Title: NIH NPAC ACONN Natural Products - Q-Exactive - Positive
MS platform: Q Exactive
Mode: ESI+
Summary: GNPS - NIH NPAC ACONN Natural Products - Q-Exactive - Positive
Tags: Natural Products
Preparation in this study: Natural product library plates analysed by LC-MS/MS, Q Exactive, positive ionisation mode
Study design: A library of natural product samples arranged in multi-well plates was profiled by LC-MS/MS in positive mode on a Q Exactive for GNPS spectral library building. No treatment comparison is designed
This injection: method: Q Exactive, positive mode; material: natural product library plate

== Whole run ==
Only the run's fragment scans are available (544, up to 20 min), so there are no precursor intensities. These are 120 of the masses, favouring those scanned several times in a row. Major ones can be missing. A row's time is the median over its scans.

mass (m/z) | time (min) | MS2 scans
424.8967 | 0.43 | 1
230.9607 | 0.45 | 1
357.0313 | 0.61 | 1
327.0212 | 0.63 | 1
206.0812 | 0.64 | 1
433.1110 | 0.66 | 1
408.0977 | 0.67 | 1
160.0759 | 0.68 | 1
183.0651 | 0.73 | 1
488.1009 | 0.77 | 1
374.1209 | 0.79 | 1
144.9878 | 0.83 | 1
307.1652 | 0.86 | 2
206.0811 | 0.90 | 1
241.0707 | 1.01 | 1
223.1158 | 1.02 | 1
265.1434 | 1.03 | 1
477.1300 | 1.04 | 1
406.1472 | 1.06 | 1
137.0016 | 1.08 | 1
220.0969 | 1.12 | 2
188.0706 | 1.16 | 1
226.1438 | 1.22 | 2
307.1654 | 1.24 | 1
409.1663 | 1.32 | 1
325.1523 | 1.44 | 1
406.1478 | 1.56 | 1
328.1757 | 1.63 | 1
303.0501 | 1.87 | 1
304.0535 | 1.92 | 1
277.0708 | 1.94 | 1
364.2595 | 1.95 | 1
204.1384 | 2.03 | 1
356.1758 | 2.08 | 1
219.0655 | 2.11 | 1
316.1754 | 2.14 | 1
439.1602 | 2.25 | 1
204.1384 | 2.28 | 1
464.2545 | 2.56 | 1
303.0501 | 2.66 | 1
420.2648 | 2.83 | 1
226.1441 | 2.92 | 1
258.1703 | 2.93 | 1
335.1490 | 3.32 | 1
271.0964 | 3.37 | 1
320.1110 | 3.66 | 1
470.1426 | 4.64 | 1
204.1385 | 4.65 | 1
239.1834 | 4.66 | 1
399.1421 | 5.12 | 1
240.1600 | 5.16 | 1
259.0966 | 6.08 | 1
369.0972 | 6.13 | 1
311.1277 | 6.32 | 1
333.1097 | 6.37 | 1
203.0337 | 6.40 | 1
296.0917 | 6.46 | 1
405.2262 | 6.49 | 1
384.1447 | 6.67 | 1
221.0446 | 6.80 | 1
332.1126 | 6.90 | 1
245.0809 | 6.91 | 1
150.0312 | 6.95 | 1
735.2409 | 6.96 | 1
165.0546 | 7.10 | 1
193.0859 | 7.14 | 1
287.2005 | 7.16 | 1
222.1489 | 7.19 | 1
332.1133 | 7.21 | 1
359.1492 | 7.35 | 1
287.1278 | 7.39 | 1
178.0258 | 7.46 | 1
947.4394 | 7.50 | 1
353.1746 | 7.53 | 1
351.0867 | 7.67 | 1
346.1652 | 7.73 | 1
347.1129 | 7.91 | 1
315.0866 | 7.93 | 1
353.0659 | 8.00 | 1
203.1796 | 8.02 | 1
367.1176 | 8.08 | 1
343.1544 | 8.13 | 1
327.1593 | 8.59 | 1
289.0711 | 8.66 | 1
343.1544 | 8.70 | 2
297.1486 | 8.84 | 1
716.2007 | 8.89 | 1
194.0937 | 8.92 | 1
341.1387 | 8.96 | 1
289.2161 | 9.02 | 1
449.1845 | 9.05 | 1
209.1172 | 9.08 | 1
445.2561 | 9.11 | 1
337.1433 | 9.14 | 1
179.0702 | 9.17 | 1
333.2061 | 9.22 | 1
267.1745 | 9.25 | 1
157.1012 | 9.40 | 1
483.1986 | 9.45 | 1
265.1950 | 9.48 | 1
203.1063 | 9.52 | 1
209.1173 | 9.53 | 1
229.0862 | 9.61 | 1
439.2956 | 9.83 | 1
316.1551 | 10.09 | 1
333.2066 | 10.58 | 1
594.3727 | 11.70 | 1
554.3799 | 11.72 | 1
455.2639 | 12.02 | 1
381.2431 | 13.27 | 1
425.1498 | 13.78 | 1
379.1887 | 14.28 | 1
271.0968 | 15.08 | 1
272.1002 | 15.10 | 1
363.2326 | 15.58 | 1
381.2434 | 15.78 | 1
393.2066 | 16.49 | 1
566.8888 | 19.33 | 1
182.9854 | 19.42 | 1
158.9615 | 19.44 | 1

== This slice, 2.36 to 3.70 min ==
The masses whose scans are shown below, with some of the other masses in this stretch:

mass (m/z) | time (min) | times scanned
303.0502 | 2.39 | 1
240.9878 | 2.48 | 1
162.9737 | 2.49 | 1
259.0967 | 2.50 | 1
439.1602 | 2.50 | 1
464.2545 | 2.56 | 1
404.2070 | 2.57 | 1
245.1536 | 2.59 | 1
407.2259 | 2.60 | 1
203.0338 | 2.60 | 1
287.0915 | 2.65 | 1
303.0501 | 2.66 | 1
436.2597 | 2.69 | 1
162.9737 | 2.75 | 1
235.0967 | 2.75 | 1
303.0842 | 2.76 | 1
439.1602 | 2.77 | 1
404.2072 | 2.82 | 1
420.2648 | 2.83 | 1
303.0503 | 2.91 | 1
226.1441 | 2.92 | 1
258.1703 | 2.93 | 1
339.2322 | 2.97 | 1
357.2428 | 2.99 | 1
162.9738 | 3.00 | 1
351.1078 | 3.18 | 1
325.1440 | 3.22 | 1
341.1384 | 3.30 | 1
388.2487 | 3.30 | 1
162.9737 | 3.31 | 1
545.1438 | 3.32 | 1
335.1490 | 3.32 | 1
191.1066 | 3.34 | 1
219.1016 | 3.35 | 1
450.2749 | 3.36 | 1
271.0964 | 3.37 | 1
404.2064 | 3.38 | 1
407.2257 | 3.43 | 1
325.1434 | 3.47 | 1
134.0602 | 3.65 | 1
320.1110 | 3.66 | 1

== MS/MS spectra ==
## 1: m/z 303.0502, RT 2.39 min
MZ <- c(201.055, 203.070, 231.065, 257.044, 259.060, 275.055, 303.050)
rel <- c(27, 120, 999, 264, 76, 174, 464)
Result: Ion formula C15H11O7+; adduct and structure open. (p = 1.00).
Fragment ions: 303.050 precursor; 275.055 C14H11O6+ (CO lost); 259.060 C14H11O5+ (CO2 lost); 257.044 C14H9O5+ (CH2O2 lost); 231.065 C13H11O4+ (C2O3 lost); 203.070 C12H11O3+ (C3O4 lost)

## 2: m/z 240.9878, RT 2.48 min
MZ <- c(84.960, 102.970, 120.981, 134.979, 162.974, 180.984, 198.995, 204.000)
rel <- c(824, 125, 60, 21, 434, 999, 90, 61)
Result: Reads as inorganic or metal-containing ion. This scan alone may not settle the call. (p = 0.78)

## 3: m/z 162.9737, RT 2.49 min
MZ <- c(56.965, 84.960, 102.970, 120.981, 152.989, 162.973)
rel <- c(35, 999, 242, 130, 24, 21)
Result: Reads as inorganic or metal-containing ion. (p = 0.80)

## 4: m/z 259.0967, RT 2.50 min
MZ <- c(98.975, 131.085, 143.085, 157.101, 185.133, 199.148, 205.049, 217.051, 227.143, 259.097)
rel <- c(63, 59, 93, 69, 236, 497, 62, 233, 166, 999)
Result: Ion formula probably C15H15O4+.

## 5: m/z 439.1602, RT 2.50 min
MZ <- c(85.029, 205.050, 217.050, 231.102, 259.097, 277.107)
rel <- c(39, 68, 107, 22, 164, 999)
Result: Ion formula C21H27O10+; adduct and structure open. (p = 1.00).
Fragment ions: 277.107 C15H17O5+; 259.097 C15H15O4+; 217.050 C12H9O4+; 205.050 C11H9O4+

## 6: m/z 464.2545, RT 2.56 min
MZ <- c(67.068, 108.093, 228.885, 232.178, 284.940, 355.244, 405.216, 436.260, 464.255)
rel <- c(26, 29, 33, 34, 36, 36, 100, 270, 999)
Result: C27H34N3O4+; most likely C27H33N3O4 as [M+H]+. No structure assigned. (p = 0.79).
Fragment ions: 464.255 precursor; 436.260 C26H34N3O3+ (CO lost); 405.216 C25H29N2O3+ (C2H5NO lost)
Chance of each structure for C27H33N3O4 [M+H]+: Paraherquamide b, CN1C(=O)C23CCCN2CC12CC1(C(=O)Nc4c1ccc1c4OC=CC(C)(C)O1)C(C)(C)C2C3: 0.38; C=C1COc2ccc3c(c2OC1)NC(=O)C31CC23CN4CCCCC4(CC2C1(C)C)C(=O)N3C: 0.16; Marcfortine B, CC1(C)C=COc2c(ccc3c2NC(=O)C32CC34CN5CCCCC5(CC3C2(C)C)C(=O)N4)O1: 0.09; something else: 0.37

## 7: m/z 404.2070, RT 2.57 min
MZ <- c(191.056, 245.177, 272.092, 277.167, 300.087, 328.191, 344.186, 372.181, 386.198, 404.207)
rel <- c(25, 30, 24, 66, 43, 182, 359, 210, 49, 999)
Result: Ion formula probably C22H30NO6+. (p = 0.53).
Fragment ions: 404.207 precursor; 386.198 C22H28NO5+ (H2O lost); 372.181 C21H26NO5+ (CH4O lost); 344.186 C20H26NO4+ (C2H4O2 lost); 328.191 C20H26NO3+ (C2H4O3 lost); 277.167 C16H23NO3+•; 272.092 C15H14NO4+

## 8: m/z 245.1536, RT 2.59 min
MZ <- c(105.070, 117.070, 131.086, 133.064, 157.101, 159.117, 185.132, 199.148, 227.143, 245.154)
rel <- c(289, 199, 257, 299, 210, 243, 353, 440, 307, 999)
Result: Losses from the precursor: H2O to 227.143, CH2O2 to 199.148, C2H4O2 to 185.132. Fragments with one fitting formula: 159.117 C12H15+, 157.101 C12H13+, 131.086 C10H11+, 117.070 C9H9+, 105.070 C8H9+.

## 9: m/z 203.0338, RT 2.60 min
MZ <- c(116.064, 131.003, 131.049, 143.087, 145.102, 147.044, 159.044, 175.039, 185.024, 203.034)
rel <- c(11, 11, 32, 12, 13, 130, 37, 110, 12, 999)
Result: Ion formula C11H7O4+; adduct and structure open. (p = 0.99).
Fragment ions: 203.034 precursor; 175.039 C10H7O3+ (CO lost); 159.044 C10H7O2+ (CO2 lost); 147.044 C9H7O2+ (C2O2 lost); 131.049 C9H7O+ (C2O3 lost)

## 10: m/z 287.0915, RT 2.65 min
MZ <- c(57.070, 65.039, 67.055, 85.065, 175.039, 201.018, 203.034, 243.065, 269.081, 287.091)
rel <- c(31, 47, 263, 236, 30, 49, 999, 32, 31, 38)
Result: C16H15O5+; most likely C16H14O5 as [M+H]+. No structure assigned. (p = 0.96). Likely class: Coumarins and derivatives.
Fragment ions: 287.091 precursor; 203.034 C11H7O4+ (C5H8O lost); 85.065 C5H9O+; 67.055 C5H7+; 65.039 C5H5+
Chance of each structure: Heraclenin, CC1(C)OC1COc1c2occc2cc2ccc(=O)oc12 as [M+H]+: 0.27; HY-N3480, C=C(C)C(O)COc1c2occc2cc2ccc(=O)oc12 as [M+H]+: 0.07; Heraclenol, CC(C)(O)C(O)COc1c2occc2cc2ccc(=O)oc12 as [M+H-H2O]+: 0.05; something else: 0.61

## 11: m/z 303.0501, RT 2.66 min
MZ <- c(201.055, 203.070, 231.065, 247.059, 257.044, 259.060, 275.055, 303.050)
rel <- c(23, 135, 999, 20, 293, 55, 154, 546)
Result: Ion formula C15H11O7+; adduct and structure open. (p = 1.00).
Fragment ions: 303.050 precursor; 275.055 C14H11O6+ (CO lost); 259.060 C14H11O5+ (CO2 lost); 257.044 C14H9O5+ (CH2O2 lost); 231.065 C13H11O4+ (C2O3 lost); 203.070 C12H11O3+ (C3O4 lost)

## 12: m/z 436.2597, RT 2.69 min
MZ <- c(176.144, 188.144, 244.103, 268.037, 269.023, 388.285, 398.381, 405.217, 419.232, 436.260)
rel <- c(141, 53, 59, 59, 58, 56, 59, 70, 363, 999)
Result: Ion formula probably C26H34N3O3+. (p = 0.76).
Fragment ions: 436.260 precursor; 419.232 C26H31N2O3+ (NH3 lost); 405.217 C25H29N2O3+ (CH5N lost); 188.144 C13H18N+; 176.144 C12H18N+

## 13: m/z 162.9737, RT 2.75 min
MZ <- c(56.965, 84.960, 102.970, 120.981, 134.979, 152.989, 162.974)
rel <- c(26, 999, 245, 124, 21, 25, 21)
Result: Reads as inorganic or metal-containing ion. (p = 0.80)

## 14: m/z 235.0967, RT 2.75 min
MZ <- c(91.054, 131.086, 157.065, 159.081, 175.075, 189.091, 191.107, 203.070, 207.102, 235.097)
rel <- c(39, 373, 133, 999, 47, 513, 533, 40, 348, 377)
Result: Ion formula C13H15O4+; adduct and structure open. (p = 0.99).
Fragment ions: 235.097 precursor; 207.102 C12H15O3+ (CO lost); 191.107 C12H15O2+ (CO2 lost); 189.091 C12H13O2+ (CH2O2 lost); 175.075 C11H11O2+ (C2H4O2 lost); 159.081 C11H11O+ (C2H4O3 lost); 157.065 C11H9O+ (C2H6O3 lost); 131.086 C10H11+

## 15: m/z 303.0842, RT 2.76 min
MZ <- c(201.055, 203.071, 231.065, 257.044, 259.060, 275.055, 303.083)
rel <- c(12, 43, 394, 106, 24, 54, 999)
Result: Ion formula probably C14H16NaO6+. (p = 0.84).
Fragment ions: 303.083 precursor; 231.065 C13H11O4+; 203.071 C12H11O3+

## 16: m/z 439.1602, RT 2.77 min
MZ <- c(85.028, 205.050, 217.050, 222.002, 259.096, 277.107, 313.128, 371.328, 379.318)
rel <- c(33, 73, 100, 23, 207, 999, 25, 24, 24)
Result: Ion formula C21H27O10+; adduct and structure open. (p = 1.00).
Fragment ions: 277.107 C15H17O5+; 259.096 C15H15O4+; 217.050 C12H9O4+; 205.050 C11H9O4+

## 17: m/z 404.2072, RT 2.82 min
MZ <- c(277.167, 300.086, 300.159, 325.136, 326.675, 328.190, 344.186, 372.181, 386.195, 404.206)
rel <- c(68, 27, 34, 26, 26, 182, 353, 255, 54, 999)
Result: C22H30NO6+; most likely C22H29NO6 as [M+H]+. No structure assigned. (p = 0.73).
Fragment ions: 404.206 precursor; 372.181 C21H26NO5+ (CH4O lost); 344.186 C20H26NO4+ (C2H4O2 lost); 328.190 C20H26NO3+ (C2H4O3 lost); 300.159 C18H22NO3+; 277.167 C16H23NO3+•
Chance of each structure for C22H29NO6 [M+H]+: COC1=C(C)C(=O)OC12C(=O)C(C)=C1CCCCN3C(CCCC(=O)O)CCC132 (in silico): 0.07; CCCCC12C3CC4C5C(C)C(=C6OC(=O)C(CO)=C6OC)OC5(O3)C1CCN42: 0.04; COC1=C(C)C(=O)OC1=C1OC2CCCN3C(C4CCC(=O)O4)CCC3C2C1C: 0.03; something else: 0.86

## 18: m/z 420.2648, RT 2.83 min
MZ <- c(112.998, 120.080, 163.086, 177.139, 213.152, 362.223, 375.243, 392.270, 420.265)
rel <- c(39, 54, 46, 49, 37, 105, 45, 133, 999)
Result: Tentatively CC(C)CC1NC(=O)C2(CCN(Cc3ccccc3)CC2)N(Cc2ccccc2)C1=O or a related isomer (C26H33N3O2, [M+H]+). (p = 0.63).
Fragment ions: 420.265 precursor; 392.270 C25H34N3O+ (CO lost); 375.243 C25H31N2O+ (CH3NO lost); 362.223 C23H28N3O+ (C3H6O lost); 213.152 C15H19N+•; 177.139 C11H17N2+; 163.086 C9H11N2O+; 120.080 C8H10N+

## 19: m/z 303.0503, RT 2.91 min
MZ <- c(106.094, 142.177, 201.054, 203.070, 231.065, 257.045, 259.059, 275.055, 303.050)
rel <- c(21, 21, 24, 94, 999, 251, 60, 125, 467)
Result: Ion formula C15H11O7+; adduct and structure open. (p = 1.00).
Fragment ions: 303.050 precursor; 275.055 C14H11O6+ (CO lost); 259.059 C14H11O5+ (CO2 lost); 257.045 C14H9O5+ (CH2O2 lost); 231.065 C13H11O4+ (C2O3 lost); 203.070 C12H11O3+ (C3O4 lost)

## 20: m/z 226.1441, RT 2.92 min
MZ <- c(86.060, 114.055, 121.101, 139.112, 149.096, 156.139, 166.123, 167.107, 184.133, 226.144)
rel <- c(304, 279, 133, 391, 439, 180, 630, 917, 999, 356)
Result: Ion formula C12H20NO3+; adduct and structure open. (p = 0.99).
Fragment ions: 226.144 precursor; 184.133 C10H18NO2+ (C2H2O lost); 167.107 C10H15O2+ (C2H5NO lost); 166.123 C10H16NO+ (C2H4O2 lost); 156.139 C9H18NO+ (C3H2O2 lost); 149.096 C10H13O+ (C2H7NO2 lost); 139.112 C9H15O+ (C3H5NO2 lost); 121.101 C9H13+; 114.055 C5H8NO2+; 86.060 C4H8NO+

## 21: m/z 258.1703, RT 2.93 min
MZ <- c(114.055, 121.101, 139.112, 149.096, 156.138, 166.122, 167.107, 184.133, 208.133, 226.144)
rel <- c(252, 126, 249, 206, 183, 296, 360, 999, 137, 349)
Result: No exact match. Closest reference: 8-acetamido-2-methyl-7-oxononanoic acid, CC(=O)NC(C)C(=O)CCCCC(C)C(=O)O ([M+H]+ 244.1543), shifted by +14.0157 (+CH2). Likely C13H23NO4, observed as [M+H]+. The scaffold is a hypothesis.
Fragment ions: 226.144 C12H20NO3+ (CH4O lost); 208.133 C12H18NO2+; 184.133 C10H18NO2+ (C3H6O2 lost); 167.107 C10H15O2+ (C3H9NO2 lost); 166.122 C10H16NO+ (C3H8O3 lost); 156.138 C9H18NO+; 149.096 C10H13O+; 139.112 C9H15O+; 121.101 C9H13+; 114.055 C5H8NO2+

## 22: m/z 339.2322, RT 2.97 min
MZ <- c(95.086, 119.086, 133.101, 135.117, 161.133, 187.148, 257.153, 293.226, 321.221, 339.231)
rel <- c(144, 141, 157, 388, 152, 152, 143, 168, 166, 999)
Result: Ion formula C23H31O2+; adduct and structure open. (p = 0.98). Likely class: Steroids and steroid derivatives.
Fragment ions: 339.231 precursor; 321.221 C23H29O+ (H2O lost); 293.226 C22H29+ (CH2O2 lost); 257.153 C17H21O2+ (C6H10 lost); 187.148 C14H19+; 161.133 C12H17+; 135.117 C10H15+; 133.101 C10H13+; 119.086 C9H11+; 95.086 C7H11+

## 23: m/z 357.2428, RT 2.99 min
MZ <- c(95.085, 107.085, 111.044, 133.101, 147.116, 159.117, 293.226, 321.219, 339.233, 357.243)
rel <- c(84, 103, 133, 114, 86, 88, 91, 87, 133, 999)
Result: Ion formula C23H33O3+; adduct and structure open. (p = 1.00). Likely class: Steroids and steroid derivatives.
Fragment ions: 357.243 precursor; 339.233 C23H31O2+ (H2O lost); 293.226 C22H29+ (CH2O2 + H2O lost); 159.117 C12H15+; 147.116 C11H15+; 133.101 C10H13+; 111.044 C6H7O2+; 107.085 C8H11+; 95.085 C7H11+
Chance of each structure: CC12CCC(O)CC1=CCC1C2CCC2(C)C(C3=CC(=O)OC3)CCC12 as [M+H]+: 0.18; Digitoxigenin, CC12CCC(O)CC1CCC1C2CCC2(C)C(C3=CC(=O)OC3)CCC12O as [M+H-H2O]+: 0.17; something else: 0.65

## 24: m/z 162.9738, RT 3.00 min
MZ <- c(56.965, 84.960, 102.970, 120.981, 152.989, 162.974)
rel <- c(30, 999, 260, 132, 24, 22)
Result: Reads as inorganic or metal-containing ion. (p = 0.80)

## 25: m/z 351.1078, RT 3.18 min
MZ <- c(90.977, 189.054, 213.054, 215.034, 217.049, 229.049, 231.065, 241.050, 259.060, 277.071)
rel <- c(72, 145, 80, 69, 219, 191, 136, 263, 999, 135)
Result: Ion formula C17H19O8+; adduct and structure open. (p = 0.99). Likely class: Naphthopyrans.
Fragment ions: 277.071 C14H13O6+ (C3H6O2 lost); 259.060 C14H11O5+ (C3H8O3 lost); 241.050 C14H9O4+; 231.065 C13H11O4+; 229.049 C13H9O4+; 217.049 C12H9O4+; 215.034 C12H7O4+; 213.054 C13H9O3+; 189.054 C11H9O3+

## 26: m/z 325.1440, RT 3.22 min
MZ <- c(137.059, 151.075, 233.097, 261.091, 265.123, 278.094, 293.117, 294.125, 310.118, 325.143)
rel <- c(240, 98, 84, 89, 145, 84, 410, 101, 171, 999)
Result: Ion formula C20H21O4+; adduct and structure open. (p = 0.99).
Fragment ions: 325.143 precursor; 294.125 C19H18O3+•; 293.117 C19H17O3+ (CH4O lost); 278.094 C18H14O3+•; 265.123 C18H17O2+ (C2H4O2 lost); 261.091 C18H13O2+; 233.097 C17H13O+ (C3H8O3 lost); 151.075 C9H11O2+; 137.059 C8H9O2+

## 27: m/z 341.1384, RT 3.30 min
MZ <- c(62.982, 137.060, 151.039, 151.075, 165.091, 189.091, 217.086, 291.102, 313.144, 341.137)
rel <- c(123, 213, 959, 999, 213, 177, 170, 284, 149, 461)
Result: Ion formula C20H21O5+; adduct and structure open. (p = 0.99).
Fragment ions: 341.137 precursor; 313.144 C19H21O4+ (CO lost); 291.102 C19H15O3+; 217.086 C13H13O3+; 189.091 C12H13O2+; 165.091 C10H13O2+; 151.075 C9H11O2+; 151.039 C8H7O3+; 137.060 C8H9O2+

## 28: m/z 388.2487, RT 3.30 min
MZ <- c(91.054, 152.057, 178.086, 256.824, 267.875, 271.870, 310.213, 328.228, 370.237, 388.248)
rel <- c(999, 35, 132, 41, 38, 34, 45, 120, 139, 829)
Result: Ion formula probably C23H34NO4+. (p = 0.89).
Fragment ions: 388.248 precursor; 370.237 C23H32NO3+ (H2O lost); 328.228 C21H30NO2+ (C2H4O2 lost); 178.086 C10H12NO2+; 91.054 C7H7+

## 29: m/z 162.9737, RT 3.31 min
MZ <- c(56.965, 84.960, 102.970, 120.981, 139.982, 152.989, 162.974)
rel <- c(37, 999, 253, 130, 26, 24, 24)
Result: Reads as inorganic or metal-containing ion. (p = 0.80)

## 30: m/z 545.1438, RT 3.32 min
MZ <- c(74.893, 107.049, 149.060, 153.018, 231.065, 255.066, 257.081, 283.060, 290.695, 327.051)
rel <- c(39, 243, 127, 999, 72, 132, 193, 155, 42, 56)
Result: [M+H]+ of C30H24O10; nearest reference C1c2c(O)cc(O)c(C3C(=O)c4c(O)cc(O)cc4OC3c3ccc(O)cc3)c2OC(c2ccc(O)cc2)C1O, or a close isomer. Compound class: Phenylpropanoids and polyketides / Flavonoids.
Fragment ions: 327.051 C17H11O7+; 283.060 C16H11O5+; 257.081 C15H13O4+; 255.066 C15H11O4+; 231.065 C13H11O4+; 153.018 C7H5O4+; 149.060 C9H9O2+; 107.049 C7H7O+

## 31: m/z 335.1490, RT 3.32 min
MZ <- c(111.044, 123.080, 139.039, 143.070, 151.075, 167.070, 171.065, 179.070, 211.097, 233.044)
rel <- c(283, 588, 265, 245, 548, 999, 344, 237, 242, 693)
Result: C18H23O6+; most likely C18H22O6 as [M+H]+. No structure assigned. (p = 0.86).
Fragment ions: 233.044 C12H9O5+; 211.097 C11H15O4+; 179.070 C10H11O3+; 171.065 C8H11O4+; 167.070 C9H11O3+; 151.075 C9H11O2+; 143.070 C7H11O3+; 139.039 C7H7O3+; 123.080 C8H11O+; 111.044 C6H7O2+

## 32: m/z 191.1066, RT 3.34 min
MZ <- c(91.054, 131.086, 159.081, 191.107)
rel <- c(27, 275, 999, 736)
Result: Ion formula C12H15O2+; adduct and structure open. (p = 1.00).
Fragment ions: 191.107 precursor; 159.081 C11H11O+ (CH4O lost); 131.086 C10H11+ (C2H4O2 lost)
Chance of each structure for C12H16O3 [M+H-H2O]+: COc1cc2c(cc1O)C(O)CCC2C (in silico): 0.04; 5-(4-hydroxy-3-methoxyphenyl)pentan-2-one, COc1cc(CCCC(C)=O)ccc1O: 0.03; Methylzingeron, CCC(=O)CCc1ccc(O)c(OC)c1: 0.03; something else: 0.90

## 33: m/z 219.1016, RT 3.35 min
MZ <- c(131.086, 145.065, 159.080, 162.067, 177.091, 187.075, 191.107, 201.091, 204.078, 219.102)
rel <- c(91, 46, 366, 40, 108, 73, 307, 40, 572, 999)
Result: Ion formula C13H15O3+; adduct and structure open. (p = 0.99).
Fragment ions: 219.102 precursor; 204.078 C12H12O3+•; 201.091 C13H13O2+ (H2O lost); 191.107 C12H15O2+ (CO lost); 187.075 C12H11O2+ (CH4O lost); 177.091 C11H13O2+ (C2H2O lost); 159.080 C11H11O+ (C2H4O2 lost); 145.065 C10H9O+ (C3H6O2 lost); 131.086 C10H11+ (C3H4O3 lost)

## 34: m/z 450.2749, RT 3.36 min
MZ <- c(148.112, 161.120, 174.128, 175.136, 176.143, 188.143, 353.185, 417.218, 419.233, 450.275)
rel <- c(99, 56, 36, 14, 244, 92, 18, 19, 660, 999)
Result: C27H36N3O3+; most likely C27H35N3O3 as [M+H]+. No structure assigned. (p = 0.95).
Fragment ions: 450.275 precursor; 419.233 C26H31N2O3+ (CH5N lost); 188.143 C13H18N+; 176.143 C12H18N+; 174.128 C12H16N+; 148.112 C10H14N+

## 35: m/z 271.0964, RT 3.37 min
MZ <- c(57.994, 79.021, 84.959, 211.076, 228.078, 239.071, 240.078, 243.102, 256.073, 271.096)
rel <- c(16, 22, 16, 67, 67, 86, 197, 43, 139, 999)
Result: C16H15O4+; most likely C16H14O4 as [M+H]+. No structure assigned. (p = 0.88).
Fragment ions: 271.096 precursor; 256.073 C15H12O4+•; 243.102 C15H15O3+ (CO lost); 240.078 C15H12O3+•; 239.071 C15H11O3+ (CH4O lost); 228.078 C14H12O3+•; 211.076 C14H11O2+ (C2H4O2 lost)
Chance of each structure for C16H14O4 [M+H]+: COc1cc(O)c2c(ccc3cc(OC)c(O)cc32)c1 (in silico): 0.07; 3,5-dimethoxy-2,7-phenanthrenediol, COc1cc2c(ccc3cc(O)cc(OC)c32)cc1O: 0.06; COc1cc(O)c2c(ccc3cc(O)c(OC)cc32)c1 (in silico): 0.03; something else: 0.84

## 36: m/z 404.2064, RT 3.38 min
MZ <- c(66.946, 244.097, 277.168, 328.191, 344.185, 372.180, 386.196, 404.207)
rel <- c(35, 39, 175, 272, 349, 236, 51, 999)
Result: C22H30NO6+; most likely C22H29NO6 as [M+H]+. No structure assigned. (p = 0.75).
Fragment ions: 404.207 precursor; 386.196 C22H28NO5+ (H2O lost); 372.180 C21H26NO5+ (CH4O lost); 344.185 C20H26NO4+ (C2H4O2 lost); 328.191 C20H26NO3+ (C2H4O3 lost); 277.168 C16H23NO3+•; 244.097 C14H14NO3+
Chance of each structure for C22H29NO6 [M+H]+: COC1=C(C)C(=O)OC12C(=O)C(C)=C1CCCCN3C(CCCC(=O)O)CCC132 (in silico): 0.07; CCCCC12C3CC4C5C(C)C(=C6OC(=O)C(CO)=C6OC)OC5(O3)C1CCN42: 0.04; COC1=C(C)C(=O)OC1=C1OC2CCCN3C(C4CCC(=O)O4)CCC3C2C1C: 0.03; something else: 0.86

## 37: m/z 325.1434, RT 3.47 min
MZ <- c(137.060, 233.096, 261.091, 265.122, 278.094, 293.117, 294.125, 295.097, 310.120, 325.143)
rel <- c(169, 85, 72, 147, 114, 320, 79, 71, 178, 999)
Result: Ion formula C20H21O4+; adduct and structure open. (p = 0.99).
Fragment ions: 325.143 precursor; 310.120 C19H18O4+•; 295.097 C18H15O4+ (C2H6 lost); 294.125 C19H18O3+•; 293.117 C19H17O3+ (CH4O lost); 278.094 C18H14O3+•; 265.122 C18H17O2+ (C2H4O2 lost); 261.091 C18H13O2+; 233.096 C17H13O+ (C3H8O3 lost); 137.060 C8H9O2+

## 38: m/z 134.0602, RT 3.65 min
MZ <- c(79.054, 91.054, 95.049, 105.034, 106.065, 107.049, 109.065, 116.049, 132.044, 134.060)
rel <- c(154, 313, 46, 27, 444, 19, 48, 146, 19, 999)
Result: C8H8NO+; most likely C8H7NO as [M+H]+. No structure assigned. (p = 0.80). Likely class: Benzene and substituted derivatives.
Fragment ions: 134.060 precursor; 116.049 C8H6N+ (H2O lost); 107.049 C7H7O+ (HCN lost); 106.065 C7H8N+ (CO lost); 105.034 C7H5O+ (CH3N lost); 95.049 C6H7O+ (C2HN lost); 91.054 C7H7+ (HNCO lost); 79.054 C6H7+ (C2HNO lost)
Chance of each structure: 2-tolyl isocyanate, Cc1ccccc1N=C=O as [M+H]+: 0.39; N-Methylanthranilic Acid, CNc1ccccc1C(=O)O as [M+H-H2O]+: 0.06; 4-tolyl isocyanate, Cc1ccc(N=C=O)cc1 as [M+H]+: 0.04; something else: 0.51

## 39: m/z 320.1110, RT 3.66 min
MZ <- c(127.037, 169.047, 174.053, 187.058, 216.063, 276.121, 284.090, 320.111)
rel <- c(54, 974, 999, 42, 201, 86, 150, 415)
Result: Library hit: (3,4,5-trihydroxy-6-methyloxan-2-yl) 2-(methylamino)benzoate; C14H19NO6; [M+Na]+; CNc1ccccc1C(=O)OC1OC(C)C(O)C(O)C1O. Isomers are not excluded.
Fragment ions: 320.111 precursor; 276.121 C13H19NNaO4+ (CO2 lost); 216.063 C10H11NNaO3+; 187.058 C6H12NaO5+; 174.053 C8H9NNaO2+; 169.047 C6H10NaO4+; 127.037 C4H8NaO3+

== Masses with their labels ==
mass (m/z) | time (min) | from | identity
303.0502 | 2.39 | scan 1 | C15H11O7+
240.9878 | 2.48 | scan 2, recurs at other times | probably an inorganic or metal-containing ion (perhaps background, or a peak's tail)
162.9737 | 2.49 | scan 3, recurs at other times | probably an inorganic or metal-containing ion (perhaps background, or a peak's tail)
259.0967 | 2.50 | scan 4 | tentatively C15H15O4+
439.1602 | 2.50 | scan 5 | C21H27O10+
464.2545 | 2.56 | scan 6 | probably C27H33N3O4 [M+H]+
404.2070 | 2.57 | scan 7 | tentatively C22H30NO6+
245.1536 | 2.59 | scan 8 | unassigned
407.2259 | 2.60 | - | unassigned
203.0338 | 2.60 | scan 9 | C11H7O4+
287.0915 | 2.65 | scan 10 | probably C16H14O5 [M+H]+
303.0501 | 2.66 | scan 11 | C15H11O7+
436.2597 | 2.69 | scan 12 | tentatively C26H34N3O3+
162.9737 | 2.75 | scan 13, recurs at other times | probably an inorganic or metal-containing ion (perhaps background, or a peak's tail)
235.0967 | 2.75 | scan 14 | C13H15O4+
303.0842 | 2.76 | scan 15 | tentatively C14H16NaO6+
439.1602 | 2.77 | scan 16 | C21H27O10+
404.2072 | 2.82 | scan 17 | probably C22H29NO6 [M+H]+
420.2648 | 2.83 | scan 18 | tentatively CC(C)CC1NC(=O)C2(CCN(Cc3ccccc3)CC2)N(Cc2ccccc2)C1=O or an isomer, C26H33N3O2 [M+H]+
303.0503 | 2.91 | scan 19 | C15H11O7+
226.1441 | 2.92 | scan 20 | C12H20NO3+
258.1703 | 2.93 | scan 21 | probably C13H23NO4 [M+H]+
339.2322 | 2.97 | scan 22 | C23H31O2+
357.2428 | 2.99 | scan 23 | C23H33O3+
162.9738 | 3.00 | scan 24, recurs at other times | probably an inorganic or metal-containing ion (perhaps background, or a peak's tail)
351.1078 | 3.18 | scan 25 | C17H19O8+
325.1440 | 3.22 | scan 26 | C20H21O4+
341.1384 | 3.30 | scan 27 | C20H21O5+
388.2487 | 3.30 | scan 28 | tentatively C23H34NO4+
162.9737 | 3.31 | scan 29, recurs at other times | probably an inorganic or metal-containing ion (perhaps background, or a peak's tail)
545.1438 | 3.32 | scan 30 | tentatively O=C1c2c(O)cc(O)cc2OC(c2ccc(O)cc2)C1c1c(O)cc(O)c2c1OC(c1ccc(O)cc1)C(O)C2 or an isomer, C30H24O10 [M+H]+
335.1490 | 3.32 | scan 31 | probably C18H22O6 [M+H]+
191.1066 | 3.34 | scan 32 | C12H15O2+
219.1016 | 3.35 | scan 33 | C13H15O3+
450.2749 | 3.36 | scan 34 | probably C27H35N3O3 [M+H]+
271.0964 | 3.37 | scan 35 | probably C16H14O4 [M+H]+
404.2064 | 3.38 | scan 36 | probably C22H29NO6 [M+H]+
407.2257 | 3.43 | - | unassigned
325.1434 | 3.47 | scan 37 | C20H21O4+
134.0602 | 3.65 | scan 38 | probably C8H7NO [M+H]+
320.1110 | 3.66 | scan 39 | putatively (3,4,5-trihydroxy-6-methyloxan-2-yl) 2-(methylamino)benzoate or an isomer, C14H19NO6 [M+Na]+